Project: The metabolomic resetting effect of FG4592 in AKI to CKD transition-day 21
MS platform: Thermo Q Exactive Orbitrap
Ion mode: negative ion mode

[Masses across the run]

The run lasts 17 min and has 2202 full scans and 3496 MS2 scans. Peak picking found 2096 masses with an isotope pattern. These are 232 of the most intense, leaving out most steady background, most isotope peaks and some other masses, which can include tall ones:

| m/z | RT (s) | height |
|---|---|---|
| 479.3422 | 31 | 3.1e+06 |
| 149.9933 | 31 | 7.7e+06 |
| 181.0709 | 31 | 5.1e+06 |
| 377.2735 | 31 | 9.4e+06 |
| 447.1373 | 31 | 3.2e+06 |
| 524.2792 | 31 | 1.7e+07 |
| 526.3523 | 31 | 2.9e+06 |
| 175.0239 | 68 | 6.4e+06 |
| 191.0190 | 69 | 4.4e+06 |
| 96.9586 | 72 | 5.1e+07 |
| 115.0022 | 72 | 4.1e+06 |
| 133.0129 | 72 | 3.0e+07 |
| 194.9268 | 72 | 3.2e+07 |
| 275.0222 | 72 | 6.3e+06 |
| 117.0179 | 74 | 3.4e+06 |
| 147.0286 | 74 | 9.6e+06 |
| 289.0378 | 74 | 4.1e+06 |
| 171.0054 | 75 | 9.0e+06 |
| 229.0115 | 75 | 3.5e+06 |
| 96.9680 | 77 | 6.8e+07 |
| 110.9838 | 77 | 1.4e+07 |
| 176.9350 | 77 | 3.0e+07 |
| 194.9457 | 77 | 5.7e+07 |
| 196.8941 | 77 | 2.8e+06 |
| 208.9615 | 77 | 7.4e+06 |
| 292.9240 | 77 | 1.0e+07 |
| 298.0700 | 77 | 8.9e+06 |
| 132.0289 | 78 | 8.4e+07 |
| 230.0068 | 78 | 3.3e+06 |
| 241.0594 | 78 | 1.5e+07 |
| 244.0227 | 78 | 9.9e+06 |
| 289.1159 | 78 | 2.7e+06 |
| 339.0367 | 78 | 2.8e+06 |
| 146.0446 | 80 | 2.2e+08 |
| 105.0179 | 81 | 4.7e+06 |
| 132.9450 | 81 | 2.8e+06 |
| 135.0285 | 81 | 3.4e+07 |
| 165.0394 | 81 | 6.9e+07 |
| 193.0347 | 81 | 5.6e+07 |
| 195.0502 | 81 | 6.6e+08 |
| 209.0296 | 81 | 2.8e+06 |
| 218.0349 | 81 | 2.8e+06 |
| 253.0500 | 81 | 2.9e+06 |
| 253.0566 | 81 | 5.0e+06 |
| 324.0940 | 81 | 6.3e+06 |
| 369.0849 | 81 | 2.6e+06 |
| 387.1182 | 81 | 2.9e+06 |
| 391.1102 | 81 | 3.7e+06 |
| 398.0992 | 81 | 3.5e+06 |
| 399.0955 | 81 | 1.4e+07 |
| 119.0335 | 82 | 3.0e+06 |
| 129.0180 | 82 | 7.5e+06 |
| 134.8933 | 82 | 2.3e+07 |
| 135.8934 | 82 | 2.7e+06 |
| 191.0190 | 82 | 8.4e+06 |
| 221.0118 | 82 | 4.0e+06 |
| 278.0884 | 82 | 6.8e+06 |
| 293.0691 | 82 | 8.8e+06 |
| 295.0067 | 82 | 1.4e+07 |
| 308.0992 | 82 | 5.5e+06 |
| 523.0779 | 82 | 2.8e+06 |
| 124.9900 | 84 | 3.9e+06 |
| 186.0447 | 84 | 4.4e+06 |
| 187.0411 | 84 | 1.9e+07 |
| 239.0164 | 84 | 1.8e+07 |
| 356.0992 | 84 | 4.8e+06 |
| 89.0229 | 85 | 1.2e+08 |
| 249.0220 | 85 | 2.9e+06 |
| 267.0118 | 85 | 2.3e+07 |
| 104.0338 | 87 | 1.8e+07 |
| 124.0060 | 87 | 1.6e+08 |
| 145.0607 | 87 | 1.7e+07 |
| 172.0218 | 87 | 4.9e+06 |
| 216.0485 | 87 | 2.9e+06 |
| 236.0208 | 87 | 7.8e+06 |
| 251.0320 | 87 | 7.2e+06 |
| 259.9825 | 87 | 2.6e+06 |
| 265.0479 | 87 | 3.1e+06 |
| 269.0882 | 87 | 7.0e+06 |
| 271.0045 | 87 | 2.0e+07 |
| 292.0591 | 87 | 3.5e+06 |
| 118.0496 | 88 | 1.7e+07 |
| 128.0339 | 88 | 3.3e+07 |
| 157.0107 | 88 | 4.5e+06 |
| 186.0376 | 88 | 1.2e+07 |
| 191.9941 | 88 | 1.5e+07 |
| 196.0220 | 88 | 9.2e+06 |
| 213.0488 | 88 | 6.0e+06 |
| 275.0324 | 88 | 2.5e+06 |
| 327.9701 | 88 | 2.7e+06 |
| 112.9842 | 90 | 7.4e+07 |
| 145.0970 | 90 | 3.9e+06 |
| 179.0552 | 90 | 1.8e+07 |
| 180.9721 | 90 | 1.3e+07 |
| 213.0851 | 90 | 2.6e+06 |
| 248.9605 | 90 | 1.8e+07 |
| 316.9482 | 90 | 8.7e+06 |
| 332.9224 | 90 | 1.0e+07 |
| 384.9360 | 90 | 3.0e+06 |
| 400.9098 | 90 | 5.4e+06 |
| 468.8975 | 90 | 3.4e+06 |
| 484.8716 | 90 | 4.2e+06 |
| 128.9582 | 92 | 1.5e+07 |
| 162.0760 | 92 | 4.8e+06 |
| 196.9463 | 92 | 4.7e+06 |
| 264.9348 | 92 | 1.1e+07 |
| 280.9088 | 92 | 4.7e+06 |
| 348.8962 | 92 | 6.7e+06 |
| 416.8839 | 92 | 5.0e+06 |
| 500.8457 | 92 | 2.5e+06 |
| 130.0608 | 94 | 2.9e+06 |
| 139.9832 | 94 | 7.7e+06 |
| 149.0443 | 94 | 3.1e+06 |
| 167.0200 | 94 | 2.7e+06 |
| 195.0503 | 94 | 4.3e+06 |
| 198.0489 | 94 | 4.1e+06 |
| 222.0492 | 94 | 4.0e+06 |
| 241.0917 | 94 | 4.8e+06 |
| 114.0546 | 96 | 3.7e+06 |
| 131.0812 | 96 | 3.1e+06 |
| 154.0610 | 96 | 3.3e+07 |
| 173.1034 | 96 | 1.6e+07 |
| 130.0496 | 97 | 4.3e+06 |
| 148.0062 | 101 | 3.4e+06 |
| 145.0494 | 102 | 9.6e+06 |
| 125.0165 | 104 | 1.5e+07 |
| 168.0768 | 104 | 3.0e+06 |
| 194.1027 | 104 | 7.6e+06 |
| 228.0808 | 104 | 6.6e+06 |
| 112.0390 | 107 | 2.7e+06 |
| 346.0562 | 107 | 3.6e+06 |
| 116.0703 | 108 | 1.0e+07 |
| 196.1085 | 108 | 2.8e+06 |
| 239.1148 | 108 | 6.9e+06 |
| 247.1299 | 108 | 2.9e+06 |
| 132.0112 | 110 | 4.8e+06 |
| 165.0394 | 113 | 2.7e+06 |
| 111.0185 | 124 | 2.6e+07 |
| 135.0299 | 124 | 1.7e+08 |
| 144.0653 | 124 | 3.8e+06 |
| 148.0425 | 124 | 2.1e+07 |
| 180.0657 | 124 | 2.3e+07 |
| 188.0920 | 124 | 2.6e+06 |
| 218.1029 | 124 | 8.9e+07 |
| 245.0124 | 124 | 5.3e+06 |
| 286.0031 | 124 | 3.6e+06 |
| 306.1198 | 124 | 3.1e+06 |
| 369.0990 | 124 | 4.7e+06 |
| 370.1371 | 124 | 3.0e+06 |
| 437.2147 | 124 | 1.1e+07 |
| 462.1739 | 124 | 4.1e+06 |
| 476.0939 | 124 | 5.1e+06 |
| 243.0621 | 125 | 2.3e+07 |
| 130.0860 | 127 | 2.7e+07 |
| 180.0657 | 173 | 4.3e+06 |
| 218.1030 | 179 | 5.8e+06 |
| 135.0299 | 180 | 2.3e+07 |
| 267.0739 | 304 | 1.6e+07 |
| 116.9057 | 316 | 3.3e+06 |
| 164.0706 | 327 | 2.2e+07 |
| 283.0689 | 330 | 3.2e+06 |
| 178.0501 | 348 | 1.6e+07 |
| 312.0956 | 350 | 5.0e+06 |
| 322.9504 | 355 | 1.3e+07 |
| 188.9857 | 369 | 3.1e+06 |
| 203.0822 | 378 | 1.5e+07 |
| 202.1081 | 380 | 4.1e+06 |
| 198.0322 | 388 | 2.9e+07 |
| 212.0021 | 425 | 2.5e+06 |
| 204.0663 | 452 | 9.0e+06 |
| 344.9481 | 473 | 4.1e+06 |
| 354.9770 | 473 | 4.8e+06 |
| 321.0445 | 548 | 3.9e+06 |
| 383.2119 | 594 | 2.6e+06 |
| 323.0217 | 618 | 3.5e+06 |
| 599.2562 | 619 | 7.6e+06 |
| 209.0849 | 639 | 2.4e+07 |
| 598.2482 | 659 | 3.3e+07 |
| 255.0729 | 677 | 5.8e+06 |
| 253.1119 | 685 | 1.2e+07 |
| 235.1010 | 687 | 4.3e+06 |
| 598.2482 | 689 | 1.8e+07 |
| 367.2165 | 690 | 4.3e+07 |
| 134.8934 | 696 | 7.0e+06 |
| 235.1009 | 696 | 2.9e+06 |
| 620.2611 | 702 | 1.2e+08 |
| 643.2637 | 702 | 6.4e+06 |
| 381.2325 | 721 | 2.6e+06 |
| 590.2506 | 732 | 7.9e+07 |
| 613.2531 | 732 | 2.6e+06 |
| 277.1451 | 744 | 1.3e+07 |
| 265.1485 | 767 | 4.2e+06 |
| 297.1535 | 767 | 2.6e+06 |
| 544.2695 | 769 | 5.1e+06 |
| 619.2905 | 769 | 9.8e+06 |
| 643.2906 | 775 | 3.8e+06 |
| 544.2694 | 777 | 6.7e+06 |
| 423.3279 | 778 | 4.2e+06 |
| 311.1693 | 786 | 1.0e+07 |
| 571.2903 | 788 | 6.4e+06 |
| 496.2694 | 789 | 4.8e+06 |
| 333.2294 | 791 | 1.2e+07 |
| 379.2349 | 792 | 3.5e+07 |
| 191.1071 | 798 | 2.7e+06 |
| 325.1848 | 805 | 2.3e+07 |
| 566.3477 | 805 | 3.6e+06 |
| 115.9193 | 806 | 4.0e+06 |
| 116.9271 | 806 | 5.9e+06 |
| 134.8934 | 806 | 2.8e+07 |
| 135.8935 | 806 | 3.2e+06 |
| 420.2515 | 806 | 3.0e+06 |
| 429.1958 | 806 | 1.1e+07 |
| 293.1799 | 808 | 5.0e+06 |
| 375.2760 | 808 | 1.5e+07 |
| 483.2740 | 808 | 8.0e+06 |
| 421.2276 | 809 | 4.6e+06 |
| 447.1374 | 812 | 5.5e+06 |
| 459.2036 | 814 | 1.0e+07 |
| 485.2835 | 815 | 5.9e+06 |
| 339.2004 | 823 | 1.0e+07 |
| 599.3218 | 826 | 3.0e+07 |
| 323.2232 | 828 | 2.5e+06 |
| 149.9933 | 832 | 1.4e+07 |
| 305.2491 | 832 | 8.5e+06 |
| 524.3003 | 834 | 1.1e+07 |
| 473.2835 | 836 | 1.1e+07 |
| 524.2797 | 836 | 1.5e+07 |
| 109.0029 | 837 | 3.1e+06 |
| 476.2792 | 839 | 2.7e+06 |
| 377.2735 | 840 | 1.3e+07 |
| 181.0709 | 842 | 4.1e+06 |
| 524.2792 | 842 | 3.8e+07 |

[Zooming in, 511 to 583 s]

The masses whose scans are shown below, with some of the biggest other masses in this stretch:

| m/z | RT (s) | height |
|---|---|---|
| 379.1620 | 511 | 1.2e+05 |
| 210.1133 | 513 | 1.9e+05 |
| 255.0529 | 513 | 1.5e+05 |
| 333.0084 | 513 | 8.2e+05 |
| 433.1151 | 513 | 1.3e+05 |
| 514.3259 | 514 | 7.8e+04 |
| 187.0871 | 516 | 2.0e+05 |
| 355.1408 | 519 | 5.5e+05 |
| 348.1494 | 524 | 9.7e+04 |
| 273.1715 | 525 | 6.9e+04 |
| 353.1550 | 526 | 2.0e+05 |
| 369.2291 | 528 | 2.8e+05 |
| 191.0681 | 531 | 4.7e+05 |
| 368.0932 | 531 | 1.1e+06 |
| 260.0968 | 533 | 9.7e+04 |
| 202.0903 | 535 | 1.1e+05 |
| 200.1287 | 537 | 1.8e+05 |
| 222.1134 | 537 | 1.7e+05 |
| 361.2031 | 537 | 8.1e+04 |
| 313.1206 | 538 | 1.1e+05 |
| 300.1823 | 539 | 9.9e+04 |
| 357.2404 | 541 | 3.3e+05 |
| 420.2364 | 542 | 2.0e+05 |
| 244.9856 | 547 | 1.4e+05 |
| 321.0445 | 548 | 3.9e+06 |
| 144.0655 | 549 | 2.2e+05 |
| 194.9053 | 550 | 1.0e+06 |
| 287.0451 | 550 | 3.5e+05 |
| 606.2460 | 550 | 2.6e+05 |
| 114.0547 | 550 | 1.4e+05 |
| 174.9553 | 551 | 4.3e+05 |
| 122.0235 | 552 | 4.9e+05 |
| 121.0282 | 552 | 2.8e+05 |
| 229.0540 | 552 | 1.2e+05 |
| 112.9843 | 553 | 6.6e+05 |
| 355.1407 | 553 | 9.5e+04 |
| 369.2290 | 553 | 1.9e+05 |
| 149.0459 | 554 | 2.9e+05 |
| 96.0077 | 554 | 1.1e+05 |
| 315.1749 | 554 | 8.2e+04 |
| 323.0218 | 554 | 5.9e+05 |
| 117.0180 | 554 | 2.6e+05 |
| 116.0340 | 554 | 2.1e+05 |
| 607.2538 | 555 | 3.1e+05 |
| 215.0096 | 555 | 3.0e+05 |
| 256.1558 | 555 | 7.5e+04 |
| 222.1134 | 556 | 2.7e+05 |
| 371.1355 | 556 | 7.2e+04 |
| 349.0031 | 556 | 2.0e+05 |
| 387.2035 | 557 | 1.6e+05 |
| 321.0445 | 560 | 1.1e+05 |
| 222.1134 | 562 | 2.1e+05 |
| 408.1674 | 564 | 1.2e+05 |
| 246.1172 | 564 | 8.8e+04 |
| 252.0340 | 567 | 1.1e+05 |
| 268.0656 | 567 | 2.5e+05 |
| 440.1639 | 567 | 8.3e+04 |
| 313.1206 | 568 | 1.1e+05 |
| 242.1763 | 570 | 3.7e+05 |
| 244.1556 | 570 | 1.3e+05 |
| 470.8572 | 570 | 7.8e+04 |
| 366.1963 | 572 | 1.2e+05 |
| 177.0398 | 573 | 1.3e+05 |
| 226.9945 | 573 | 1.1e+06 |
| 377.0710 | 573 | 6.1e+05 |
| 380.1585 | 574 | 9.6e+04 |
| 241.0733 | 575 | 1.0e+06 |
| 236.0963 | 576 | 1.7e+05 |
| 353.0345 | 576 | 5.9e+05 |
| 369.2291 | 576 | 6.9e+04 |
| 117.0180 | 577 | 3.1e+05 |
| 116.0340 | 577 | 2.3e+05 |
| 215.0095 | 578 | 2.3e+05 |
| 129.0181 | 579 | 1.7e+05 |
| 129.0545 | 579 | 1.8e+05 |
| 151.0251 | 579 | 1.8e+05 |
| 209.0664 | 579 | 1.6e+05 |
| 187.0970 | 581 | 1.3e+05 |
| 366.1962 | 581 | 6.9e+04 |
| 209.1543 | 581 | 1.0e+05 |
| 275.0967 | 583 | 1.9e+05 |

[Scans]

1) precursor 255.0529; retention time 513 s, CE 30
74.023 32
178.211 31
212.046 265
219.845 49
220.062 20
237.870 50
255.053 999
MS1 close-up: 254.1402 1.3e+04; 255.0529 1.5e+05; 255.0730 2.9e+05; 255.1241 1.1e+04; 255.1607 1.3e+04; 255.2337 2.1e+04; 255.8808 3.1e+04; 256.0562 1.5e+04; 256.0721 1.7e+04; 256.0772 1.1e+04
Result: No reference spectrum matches. Tentative formulas, best first: C10H12N2O4P- 0.31. Precursor loses HNCO to 212.046. By mass alone: 74.023 C2H4NO2-. The spectrum may be mixed.

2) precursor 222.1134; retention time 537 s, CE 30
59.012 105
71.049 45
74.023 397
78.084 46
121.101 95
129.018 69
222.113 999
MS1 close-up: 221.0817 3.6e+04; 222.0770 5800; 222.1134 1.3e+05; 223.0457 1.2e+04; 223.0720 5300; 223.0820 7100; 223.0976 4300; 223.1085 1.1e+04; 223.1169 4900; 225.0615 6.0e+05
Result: C12H16NO3-; most likely C12H17NO3 as [M-H]-. No structure assigned. Likely class: Carboxylic acids and derivatives.
Assigned peaks: 59.012 C2H3O2-; 71.049 C4H7O-; 74.023 C2H4NO2-; 121.101 C9H13-; 222.113 precursor

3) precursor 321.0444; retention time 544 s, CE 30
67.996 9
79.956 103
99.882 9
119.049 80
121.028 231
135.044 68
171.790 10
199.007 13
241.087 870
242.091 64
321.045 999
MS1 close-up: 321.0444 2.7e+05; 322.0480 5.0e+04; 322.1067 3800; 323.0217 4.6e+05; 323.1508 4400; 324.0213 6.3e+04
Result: C15H13O6S-; most likely C15H14O6S as [M-H]-. No structure assigned.
Assigned peaks: 119.049 C8H7O-; 121.028 C7H5O2-; 135.044 C8H7O2-; 241.087 C15H13O3- loss of SO3
Candidates for C15H14O6S [M-H]-, with the chance of each: O=S(=O)(O)Oc1ccc(C2COc3cc(O)ccc3C2)cc1: 0.42; O=S(=O)(O)Oc1ccc2c(c1)OCC(c1ccc(O)cc1)C2 (in silico): 0.04; not listed: 0.54

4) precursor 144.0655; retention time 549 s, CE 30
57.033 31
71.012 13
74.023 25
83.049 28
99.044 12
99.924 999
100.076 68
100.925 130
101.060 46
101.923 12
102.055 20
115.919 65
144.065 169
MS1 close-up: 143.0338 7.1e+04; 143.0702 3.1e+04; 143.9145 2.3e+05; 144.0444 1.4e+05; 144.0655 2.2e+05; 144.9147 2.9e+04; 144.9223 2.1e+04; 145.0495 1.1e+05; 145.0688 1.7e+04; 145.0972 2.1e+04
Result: Ion formula C6H10NO3-; adduct and structure open. Some main peaks are unassigned, so the spectrum may be mixed. The spectrum may be mixed.

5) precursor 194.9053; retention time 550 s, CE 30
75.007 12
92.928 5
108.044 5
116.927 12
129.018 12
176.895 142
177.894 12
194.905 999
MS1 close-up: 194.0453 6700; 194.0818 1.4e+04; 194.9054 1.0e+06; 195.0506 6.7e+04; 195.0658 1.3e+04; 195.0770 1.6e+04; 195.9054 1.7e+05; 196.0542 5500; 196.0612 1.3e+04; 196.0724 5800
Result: Likely inorganic or metal-containing ion.

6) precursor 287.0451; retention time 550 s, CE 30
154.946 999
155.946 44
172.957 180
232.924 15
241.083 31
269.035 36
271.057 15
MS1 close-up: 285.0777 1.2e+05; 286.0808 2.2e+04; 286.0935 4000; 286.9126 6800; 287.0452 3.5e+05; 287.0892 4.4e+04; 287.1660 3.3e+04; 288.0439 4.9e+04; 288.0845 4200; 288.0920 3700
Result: Likely inorganic or metal-containing ion.

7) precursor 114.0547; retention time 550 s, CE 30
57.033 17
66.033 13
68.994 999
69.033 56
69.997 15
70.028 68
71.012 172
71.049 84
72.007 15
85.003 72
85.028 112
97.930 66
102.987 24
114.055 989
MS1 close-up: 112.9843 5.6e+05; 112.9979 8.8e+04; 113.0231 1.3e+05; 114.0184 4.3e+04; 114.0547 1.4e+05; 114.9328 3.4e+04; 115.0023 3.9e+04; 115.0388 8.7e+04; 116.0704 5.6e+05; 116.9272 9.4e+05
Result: C5H8NO2-; most likely C5H9NO2 as [M-H]-. No structure assigned.

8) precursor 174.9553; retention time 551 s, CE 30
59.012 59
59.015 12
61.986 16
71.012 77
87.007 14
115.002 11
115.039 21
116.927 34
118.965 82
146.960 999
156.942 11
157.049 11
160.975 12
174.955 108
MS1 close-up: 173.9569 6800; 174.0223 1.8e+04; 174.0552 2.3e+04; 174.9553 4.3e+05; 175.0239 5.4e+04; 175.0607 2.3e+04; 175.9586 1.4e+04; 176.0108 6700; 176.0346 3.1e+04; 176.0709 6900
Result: Likely inorganic or metal-containing ion.

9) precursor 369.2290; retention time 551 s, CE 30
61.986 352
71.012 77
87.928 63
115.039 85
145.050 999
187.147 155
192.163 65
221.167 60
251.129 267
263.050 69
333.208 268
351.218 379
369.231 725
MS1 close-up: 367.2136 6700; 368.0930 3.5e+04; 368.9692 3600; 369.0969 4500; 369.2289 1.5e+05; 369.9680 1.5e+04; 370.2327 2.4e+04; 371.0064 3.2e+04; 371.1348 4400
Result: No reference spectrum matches. No formula scored well. Precursor loses H2O to 351.218, 2 H2O to 333.208. By mass alone: 71.012 C3H3O2-.

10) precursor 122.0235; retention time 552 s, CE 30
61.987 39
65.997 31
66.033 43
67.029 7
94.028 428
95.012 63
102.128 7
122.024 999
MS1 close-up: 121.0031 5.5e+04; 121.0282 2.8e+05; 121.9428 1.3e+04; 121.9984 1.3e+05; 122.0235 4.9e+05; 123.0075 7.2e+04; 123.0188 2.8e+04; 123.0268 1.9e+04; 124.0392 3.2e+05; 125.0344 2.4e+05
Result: C6H4NO2-; most likely C6H5NO2 as [M-H]-. No structure assigned.
Assigned peaks: 65.997 C3NO- loss of C3H4O; 66.033 C4H4N- loss of C2O2; 94.028 C5H4NO- loss of CO; 95.012 C5H3O2- loss of HCN; 122.024 precursor

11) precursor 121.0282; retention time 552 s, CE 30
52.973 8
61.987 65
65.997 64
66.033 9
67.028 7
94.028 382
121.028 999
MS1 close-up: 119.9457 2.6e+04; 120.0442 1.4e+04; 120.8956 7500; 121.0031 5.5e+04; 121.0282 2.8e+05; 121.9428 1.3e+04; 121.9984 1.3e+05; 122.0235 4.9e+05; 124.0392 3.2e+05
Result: Ion formula probably C7H5O2-.

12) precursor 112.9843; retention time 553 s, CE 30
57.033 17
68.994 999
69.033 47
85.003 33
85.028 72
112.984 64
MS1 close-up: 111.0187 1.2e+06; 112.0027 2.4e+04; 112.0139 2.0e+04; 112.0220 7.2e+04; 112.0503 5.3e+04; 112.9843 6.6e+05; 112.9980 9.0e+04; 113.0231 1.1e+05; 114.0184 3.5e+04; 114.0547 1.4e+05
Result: [M-H]- of C2HF3O2, probably Trifluoroacetic acid, O=C(O)C(F)(F)F. Likely class: Carboxylic acids and derivatives.
Assigned peaks: 68.994 CF3- loss of CO2; 112.984 precursor
Candidates for C2HF3O2 [M-H]-, with the chance of each: Trifluoroacetic acid, O=C(O)C(F)(F)F: 0.82; not listed: 0.18

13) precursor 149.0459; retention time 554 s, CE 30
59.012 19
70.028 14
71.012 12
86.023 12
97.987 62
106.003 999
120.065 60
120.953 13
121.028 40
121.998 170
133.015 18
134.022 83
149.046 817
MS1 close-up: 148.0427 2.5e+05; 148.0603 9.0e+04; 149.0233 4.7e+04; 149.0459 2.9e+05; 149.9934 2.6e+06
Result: Ion formula probably C6H5N4O-.
Assigned peaks: 106.003 C4N3O- loss of C2H5N; 149.046 precursor

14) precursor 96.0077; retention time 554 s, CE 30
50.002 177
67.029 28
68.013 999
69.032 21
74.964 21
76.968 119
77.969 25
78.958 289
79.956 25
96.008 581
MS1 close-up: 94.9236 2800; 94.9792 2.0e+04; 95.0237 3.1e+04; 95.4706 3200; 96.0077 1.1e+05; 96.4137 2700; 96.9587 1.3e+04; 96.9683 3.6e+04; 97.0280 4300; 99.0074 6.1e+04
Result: Ion formula probably C4H2NO2-. The call may need more than this one scan.
Assigned peaks: 50.002 C3N- loss of CH2O2; 68.013 C3H2NO- loss of CO; 96.008 precursor

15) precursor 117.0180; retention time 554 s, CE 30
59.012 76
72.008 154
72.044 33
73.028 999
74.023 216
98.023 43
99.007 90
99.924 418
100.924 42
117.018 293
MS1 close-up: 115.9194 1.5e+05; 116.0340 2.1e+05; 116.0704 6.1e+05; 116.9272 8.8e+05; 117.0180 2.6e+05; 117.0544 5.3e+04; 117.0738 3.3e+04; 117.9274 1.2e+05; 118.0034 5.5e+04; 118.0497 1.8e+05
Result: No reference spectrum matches. No formula scored well. Precursor loses CO2 to 73.028. By mass alone: 73.028 C3H5O2-, 72.008 C2H2NO2-, 59.012 C2H3O2-. The spectrum may be mixed.

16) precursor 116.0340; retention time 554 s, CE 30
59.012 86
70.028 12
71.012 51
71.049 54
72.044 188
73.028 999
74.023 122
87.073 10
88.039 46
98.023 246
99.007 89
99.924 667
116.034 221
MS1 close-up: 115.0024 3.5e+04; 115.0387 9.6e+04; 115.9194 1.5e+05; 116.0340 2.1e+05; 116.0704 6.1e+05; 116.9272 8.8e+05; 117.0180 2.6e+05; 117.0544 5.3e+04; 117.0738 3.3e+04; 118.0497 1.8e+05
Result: Ion formula probably C4H6NO3-. May be an in-source fragment. The spectrum may be mixed.
Assigned peaks: 59.012 C2H3O2- loss of C2H3NO; 71.012 C3H3O2- loss of CH3NO; 72.044 C3H6NO- loss of CO2; 73.028 C3H5O2- loss of HNCO; 74.023 C2H4NO2- loss of C2H2O; 88.039 C3H6NO2- loss of CO; 98.023 C4H4NO2- loss of H2O; 99.007 C4H3O3- loss of NH3; 116.034 precursor

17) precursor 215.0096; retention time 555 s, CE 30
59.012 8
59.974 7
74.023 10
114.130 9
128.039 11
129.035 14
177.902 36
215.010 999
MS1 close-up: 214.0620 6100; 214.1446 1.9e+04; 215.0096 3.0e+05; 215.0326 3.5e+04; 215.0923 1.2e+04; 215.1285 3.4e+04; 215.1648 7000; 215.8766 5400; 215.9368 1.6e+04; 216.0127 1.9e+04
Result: Likely inorganic or metal-containing ion. This scan alone may not settle the call.

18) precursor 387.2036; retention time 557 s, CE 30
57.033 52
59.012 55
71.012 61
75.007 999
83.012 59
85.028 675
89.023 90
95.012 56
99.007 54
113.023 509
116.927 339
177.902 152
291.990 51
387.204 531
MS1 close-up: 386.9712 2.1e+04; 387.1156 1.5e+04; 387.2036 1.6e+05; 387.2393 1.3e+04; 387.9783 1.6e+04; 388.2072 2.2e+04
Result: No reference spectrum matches. Tentative formulas, best first: C19H31O8- 0.30; C20H27N4O4- 0.22. By mass alone: 89.023 C3H5O3-, 75.007 C2H3O3-, 71.012 C3H3O2-, 59.012 C2H3O2-, 57.033 C3H5O-.

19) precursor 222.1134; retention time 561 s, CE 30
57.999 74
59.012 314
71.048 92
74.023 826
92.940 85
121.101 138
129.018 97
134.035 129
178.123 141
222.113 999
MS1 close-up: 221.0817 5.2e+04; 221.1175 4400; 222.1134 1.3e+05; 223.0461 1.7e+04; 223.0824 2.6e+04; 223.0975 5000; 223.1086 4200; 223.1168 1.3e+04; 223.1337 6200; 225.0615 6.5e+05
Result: C12H16NO3-; most likely C12H17NO3 as [M-H]-. No structure assigned. Likely class: Carboxylic acids and derivatives.
Assigned peaks: 59.012 C2H3O2-; 71.048 C4H7O-; 74.023 C2H4NO2-; 121.101 C9H13-; 178.123 C11H16NO- loss of CO2; 222.113 precursor

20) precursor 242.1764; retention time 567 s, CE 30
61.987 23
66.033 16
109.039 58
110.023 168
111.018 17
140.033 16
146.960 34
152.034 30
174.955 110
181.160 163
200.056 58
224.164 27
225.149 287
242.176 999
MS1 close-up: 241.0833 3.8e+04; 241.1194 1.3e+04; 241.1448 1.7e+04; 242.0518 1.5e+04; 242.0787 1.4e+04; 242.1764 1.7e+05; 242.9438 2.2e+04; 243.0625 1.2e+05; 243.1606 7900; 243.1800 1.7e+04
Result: C13H24NO3-; most likely C13H25NO3 as [M-H]-. No structure assigned. Likely class: Fatty Acyls.
Assigned peaks: 66.033 C4H4N-; 110.023 C5H4NO2-; 181.160 C12H21O- loss of CH3NO2; 224.164 C13H22NO2- loss of H2O; 225.149 C13H21O3- loss of NH3; 242.176 precursor
Candidates for C13H25NO3 [M-H]-, with the chance of each: 13-amino-13-oxotridecanoic acid, NC(=O)CCCCCCCCCCCC(=O)O (in silico): 0.19; not listed: 0.81

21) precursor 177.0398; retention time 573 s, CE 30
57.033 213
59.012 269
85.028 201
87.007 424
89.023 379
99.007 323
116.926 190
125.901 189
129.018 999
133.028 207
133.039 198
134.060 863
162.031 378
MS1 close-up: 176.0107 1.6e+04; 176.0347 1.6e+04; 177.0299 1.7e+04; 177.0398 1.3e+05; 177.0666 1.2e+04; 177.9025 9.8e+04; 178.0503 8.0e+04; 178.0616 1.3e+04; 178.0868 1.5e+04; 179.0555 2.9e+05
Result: Ion formula C6H9O6-; adduct and structure open.
Assigned peaks: 57.033 C3H5O-; 59.012 C2H3O2-; 85.028 C4H5O2- loss of C2H4O4; 87.007 C3H3O3- loss of C3H6O3; 89.023 C3H5O3- loss of C3H4O3; 99.007 C4H3O3- loss of C2H6O3; 129.018 C5H5O4- loss of CH4O2

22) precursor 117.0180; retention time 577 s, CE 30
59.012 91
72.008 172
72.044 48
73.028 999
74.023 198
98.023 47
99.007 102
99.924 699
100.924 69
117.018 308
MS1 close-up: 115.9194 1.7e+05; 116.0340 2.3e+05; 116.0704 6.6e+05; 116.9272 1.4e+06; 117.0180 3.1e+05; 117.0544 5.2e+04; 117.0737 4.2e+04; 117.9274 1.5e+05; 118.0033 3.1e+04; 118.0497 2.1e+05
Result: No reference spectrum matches. No formula scored well. Precursor loses CO2 to 73.028. By mass alone: 73.028 C3H5O2-, 72.008 C2H2NO2-, 59.012 C2H3O2-. The spectrum may be mixed.

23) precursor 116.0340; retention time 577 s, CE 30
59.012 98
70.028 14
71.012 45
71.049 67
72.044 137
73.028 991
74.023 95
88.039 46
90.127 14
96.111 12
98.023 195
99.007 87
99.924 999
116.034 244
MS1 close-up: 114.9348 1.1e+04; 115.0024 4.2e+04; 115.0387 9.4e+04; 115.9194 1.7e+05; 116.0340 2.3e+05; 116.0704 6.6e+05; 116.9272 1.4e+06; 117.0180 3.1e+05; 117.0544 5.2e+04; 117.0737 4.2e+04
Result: C4H6NO3-; most likely C4H7NO3 as [M-H]-. No structure assigned. This scan alone may not settle the call. The spectrum may be mixed.
Assigned peaks: 59.012 C2H3O2- loss of C2H3NO; 71.012 C3H3O2- loss of CH3NO; 72.044 C3H6NO- loss of CO2; 73.028 C3H5O2- loss of HNCO; 74.023 C2H4NO2- loss of C2H2O; 88.039 C3H6NO2- loss of CO; 98.023 C4H4NO2- loss of H2O; 99.007 C4H3O3- loss of NH3; 116.034 precursor
Candidates for C4H7NO3 [M-H]-, with the chance of each: Succinamic acid, NC(=O)CCC(=O)O: 0.44; 3-amino-2-methyl-3-oxopropanoic acid, CC(C(N)=O)C(=O)O: 0.05; not listed: 0.51

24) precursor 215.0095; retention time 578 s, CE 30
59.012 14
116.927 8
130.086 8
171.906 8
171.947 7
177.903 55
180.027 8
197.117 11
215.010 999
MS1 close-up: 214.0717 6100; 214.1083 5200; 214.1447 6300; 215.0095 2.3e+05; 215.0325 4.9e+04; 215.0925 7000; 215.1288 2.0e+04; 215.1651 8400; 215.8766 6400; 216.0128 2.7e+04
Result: Likely inorganic or metal-containing ion. This scan alone may not settle the call.

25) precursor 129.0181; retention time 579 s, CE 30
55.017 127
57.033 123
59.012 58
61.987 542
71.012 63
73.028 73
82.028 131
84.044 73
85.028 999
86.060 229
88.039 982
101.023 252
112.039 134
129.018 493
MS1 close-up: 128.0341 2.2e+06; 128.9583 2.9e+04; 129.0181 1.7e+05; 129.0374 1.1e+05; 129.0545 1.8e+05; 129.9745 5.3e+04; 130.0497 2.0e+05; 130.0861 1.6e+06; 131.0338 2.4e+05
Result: Ion formula probably C5H5O4-. May be an in-source fragment. The spectrum may be mixed.

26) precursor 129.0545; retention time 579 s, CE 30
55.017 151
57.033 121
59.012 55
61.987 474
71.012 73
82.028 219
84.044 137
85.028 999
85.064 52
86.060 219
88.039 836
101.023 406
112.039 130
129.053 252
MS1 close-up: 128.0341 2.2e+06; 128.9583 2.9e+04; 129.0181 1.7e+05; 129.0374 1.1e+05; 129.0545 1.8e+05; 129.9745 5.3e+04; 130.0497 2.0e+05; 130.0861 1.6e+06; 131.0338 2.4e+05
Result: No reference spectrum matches. No formula scored well. Precursor loses C2H4 to 101.023. By mass alone: 88.039 C3H6NO2-, 71.012 C3H3O2-, 59.012 C2H3O2-, 57.033 C3H5O-, 55.017 C3H3O-. The spectrum may be mixed.

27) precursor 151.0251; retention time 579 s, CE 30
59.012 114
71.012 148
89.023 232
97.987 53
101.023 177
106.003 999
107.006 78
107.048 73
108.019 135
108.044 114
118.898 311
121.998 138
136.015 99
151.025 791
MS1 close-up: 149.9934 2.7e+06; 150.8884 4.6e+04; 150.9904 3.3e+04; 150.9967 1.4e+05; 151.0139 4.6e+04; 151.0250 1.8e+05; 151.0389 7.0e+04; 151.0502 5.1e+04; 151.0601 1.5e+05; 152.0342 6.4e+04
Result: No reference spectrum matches. No formula scored well. Precursor loses CH3NO to 106.003. By mass alone: 89.023 C3H5O3-, 71.012 C3H3O2-, 59.012 C2H3O2-. The spectrum may be mixed.

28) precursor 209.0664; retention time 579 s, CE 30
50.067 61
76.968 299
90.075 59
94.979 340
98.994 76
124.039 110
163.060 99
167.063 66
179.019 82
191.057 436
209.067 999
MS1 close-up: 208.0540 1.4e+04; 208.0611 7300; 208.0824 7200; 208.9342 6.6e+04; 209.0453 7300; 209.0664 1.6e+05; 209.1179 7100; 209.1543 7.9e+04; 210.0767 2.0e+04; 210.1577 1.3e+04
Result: Ion formula C7H13O7-; adduct and structure open. Another ion of the same compound would help confirm this. The spectrum may be mixed.

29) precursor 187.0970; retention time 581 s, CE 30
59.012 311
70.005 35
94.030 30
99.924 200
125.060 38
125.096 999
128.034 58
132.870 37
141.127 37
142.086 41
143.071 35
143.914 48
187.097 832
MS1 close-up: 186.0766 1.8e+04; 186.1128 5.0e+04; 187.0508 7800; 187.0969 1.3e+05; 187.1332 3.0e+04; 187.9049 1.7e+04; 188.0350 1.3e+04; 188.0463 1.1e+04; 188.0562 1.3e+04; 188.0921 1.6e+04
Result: Tentatively Azelaic acid, O=C(O)CCCCCCCC(=O)O (C9H16O4, [M-H]-). Likely class: Fatty Acyls.
Assigned peaks: 59.012 C2H3O2-; 125.096 C8H13O- loss of CH2O3; 187.097 precursor
Candidates for C9H16O4 [M-H]-, with the chance of each: Azelaic acid, O=C(O)CCCCCCCC(=O)O: 0.53; 3-ethylheptanedioic acid, CCC(CCCC(=O)O)CC(=O)O: 0.06; 3,4-dimethylheptanedioic acid, CC(CCC(=O)O)C(C)CC(=O)O: 0.05; not listed: 0.36

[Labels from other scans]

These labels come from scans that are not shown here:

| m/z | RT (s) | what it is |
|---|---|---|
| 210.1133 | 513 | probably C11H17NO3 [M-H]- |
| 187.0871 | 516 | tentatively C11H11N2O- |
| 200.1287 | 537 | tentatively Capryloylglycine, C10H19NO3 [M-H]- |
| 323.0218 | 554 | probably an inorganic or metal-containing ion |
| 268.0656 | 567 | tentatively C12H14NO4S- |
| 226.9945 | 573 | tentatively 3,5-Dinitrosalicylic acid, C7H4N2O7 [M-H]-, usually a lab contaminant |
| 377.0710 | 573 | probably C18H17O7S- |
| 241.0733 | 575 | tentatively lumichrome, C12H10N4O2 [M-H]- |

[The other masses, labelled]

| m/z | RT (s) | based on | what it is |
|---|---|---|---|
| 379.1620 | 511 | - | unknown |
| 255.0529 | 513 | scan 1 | unknown |
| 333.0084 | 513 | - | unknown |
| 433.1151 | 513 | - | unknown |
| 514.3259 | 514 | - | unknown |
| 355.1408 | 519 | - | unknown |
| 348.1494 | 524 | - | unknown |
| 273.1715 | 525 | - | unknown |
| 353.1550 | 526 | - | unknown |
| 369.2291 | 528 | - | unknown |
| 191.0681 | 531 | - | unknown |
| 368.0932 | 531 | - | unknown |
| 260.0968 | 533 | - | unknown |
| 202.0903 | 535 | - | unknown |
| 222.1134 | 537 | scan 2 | probably C12H17NO3 [M-H]- |
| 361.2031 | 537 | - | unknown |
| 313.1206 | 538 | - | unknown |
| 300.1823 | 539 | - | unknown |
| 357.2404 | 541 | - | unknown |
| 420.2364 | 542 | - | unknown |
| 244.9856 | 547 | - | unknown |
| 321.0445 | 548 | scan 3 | probably C15H14O6S [M-H]- |
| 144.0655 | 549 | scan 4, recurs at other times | probably C6H10NO3- (the spectrum may be mixed) (perhaps background, or a peak's tail) |
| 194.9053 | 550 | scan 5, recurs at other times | probably an inorganic or metal-containing ion (perhaps background, or a peak's tail) |
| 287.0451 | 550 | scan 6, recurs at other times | probably an inorganic or metal-containing ion (perhaps background, or a peak's tail) |
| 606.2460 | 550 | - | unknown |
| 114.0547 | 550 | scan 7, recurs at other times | probably C5H9NO2 [M-H]- (perhaps background, or a peak's tail) |
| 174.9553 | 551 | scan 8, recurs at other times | probably an inorganic or metal-containing ion (perhaps background, or a peak's tail) |
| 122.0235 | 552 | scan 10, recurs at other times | probably C6H5NO2 [M-H]- (perhaps background, or a peak's tail) |
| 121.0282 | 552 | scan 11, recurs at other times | tentatively C7H5O2- (perhaps background, or a peak's tail) |
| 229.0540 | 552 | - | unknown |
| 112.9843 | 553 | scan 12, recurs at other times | likely Trifluoroacetic acid, C2HF3O2 [M-H]-, usually a lab contaminant (perhaps background, or a peak's tail) |
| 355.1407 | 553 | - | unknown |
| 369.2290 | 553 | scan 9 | unknown |
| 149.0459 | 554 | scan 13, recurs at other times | tentatively C6H5N4O- (perhaps background, or a peak's tail) |
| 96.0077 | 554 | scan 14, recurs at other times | tentatively C4H2NO2- (perhaps background, or a peak's tail) |
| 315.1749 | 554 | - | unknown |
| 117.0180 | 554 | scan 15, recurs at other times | unknown (perhaps background, or a peak's tail) |
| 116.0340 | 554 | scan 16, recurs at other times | tentatively C4H6NO3- (the spectrum may be mixed) (perhaps background, or a peak's tail) |
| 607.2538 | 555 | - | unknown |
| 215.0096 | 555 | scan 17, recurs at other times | probably an inorganic or metal-containing ion (perhaps background, or a peak's tail) |
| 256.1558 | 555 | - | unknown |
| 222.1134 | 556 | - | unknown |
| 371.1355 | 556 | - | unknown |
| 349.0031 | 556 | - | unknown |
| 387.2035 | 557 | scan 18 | unknown |
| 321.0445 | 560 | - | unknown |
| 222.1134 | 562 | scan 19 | probably C12H17NO3 [M-H]- |
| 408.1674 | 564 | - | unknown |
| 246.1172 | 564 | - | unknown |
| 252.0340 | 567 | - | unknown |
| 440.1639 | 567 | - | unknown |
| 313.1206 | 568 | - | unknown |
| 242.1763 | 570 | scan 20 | probably C13H25NO3 [M-H]- |
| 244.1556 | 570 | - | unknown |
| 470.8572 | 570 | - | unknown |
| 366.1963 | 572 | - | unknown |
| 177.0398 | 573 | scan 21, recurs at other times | C6H9O6- (perhaps background, or a peak's tail) |
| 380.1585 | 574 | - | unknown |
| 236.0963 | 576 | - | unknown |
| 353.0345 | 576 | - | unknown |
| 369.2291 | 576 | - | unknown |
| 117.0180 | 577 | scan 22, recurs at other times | unknown (perhaps background, or a peak's tail) |
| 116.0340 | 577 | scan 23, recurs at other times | probably C4H7NO3 [M-H]- (the spectrum may be mixed) (perhaps background, or a peak's tail) |
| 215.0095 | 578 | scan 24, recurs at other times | probably an inorganic or metal-containing ion (perhaps background, or a peak's tail) |
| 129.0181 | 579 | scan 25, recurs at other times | tentatively C5H5O4- (the spectrum may be mixed) (perhaps background, or a peak's tail) |
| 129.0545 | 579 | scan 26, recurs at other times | unknown (perhaps background, or a peak's tail) |
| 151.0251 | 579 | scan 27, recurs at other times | unknown (perhaps background, or a peak's tail) |
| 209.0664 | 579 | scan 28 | probably C7H13O7- (the spectrum may be mixed) |
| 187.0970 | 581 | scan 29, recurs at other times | tentatively Azelaic acid, C9H16O4 [M-H]- (perhaps background, or a peak's tail) |
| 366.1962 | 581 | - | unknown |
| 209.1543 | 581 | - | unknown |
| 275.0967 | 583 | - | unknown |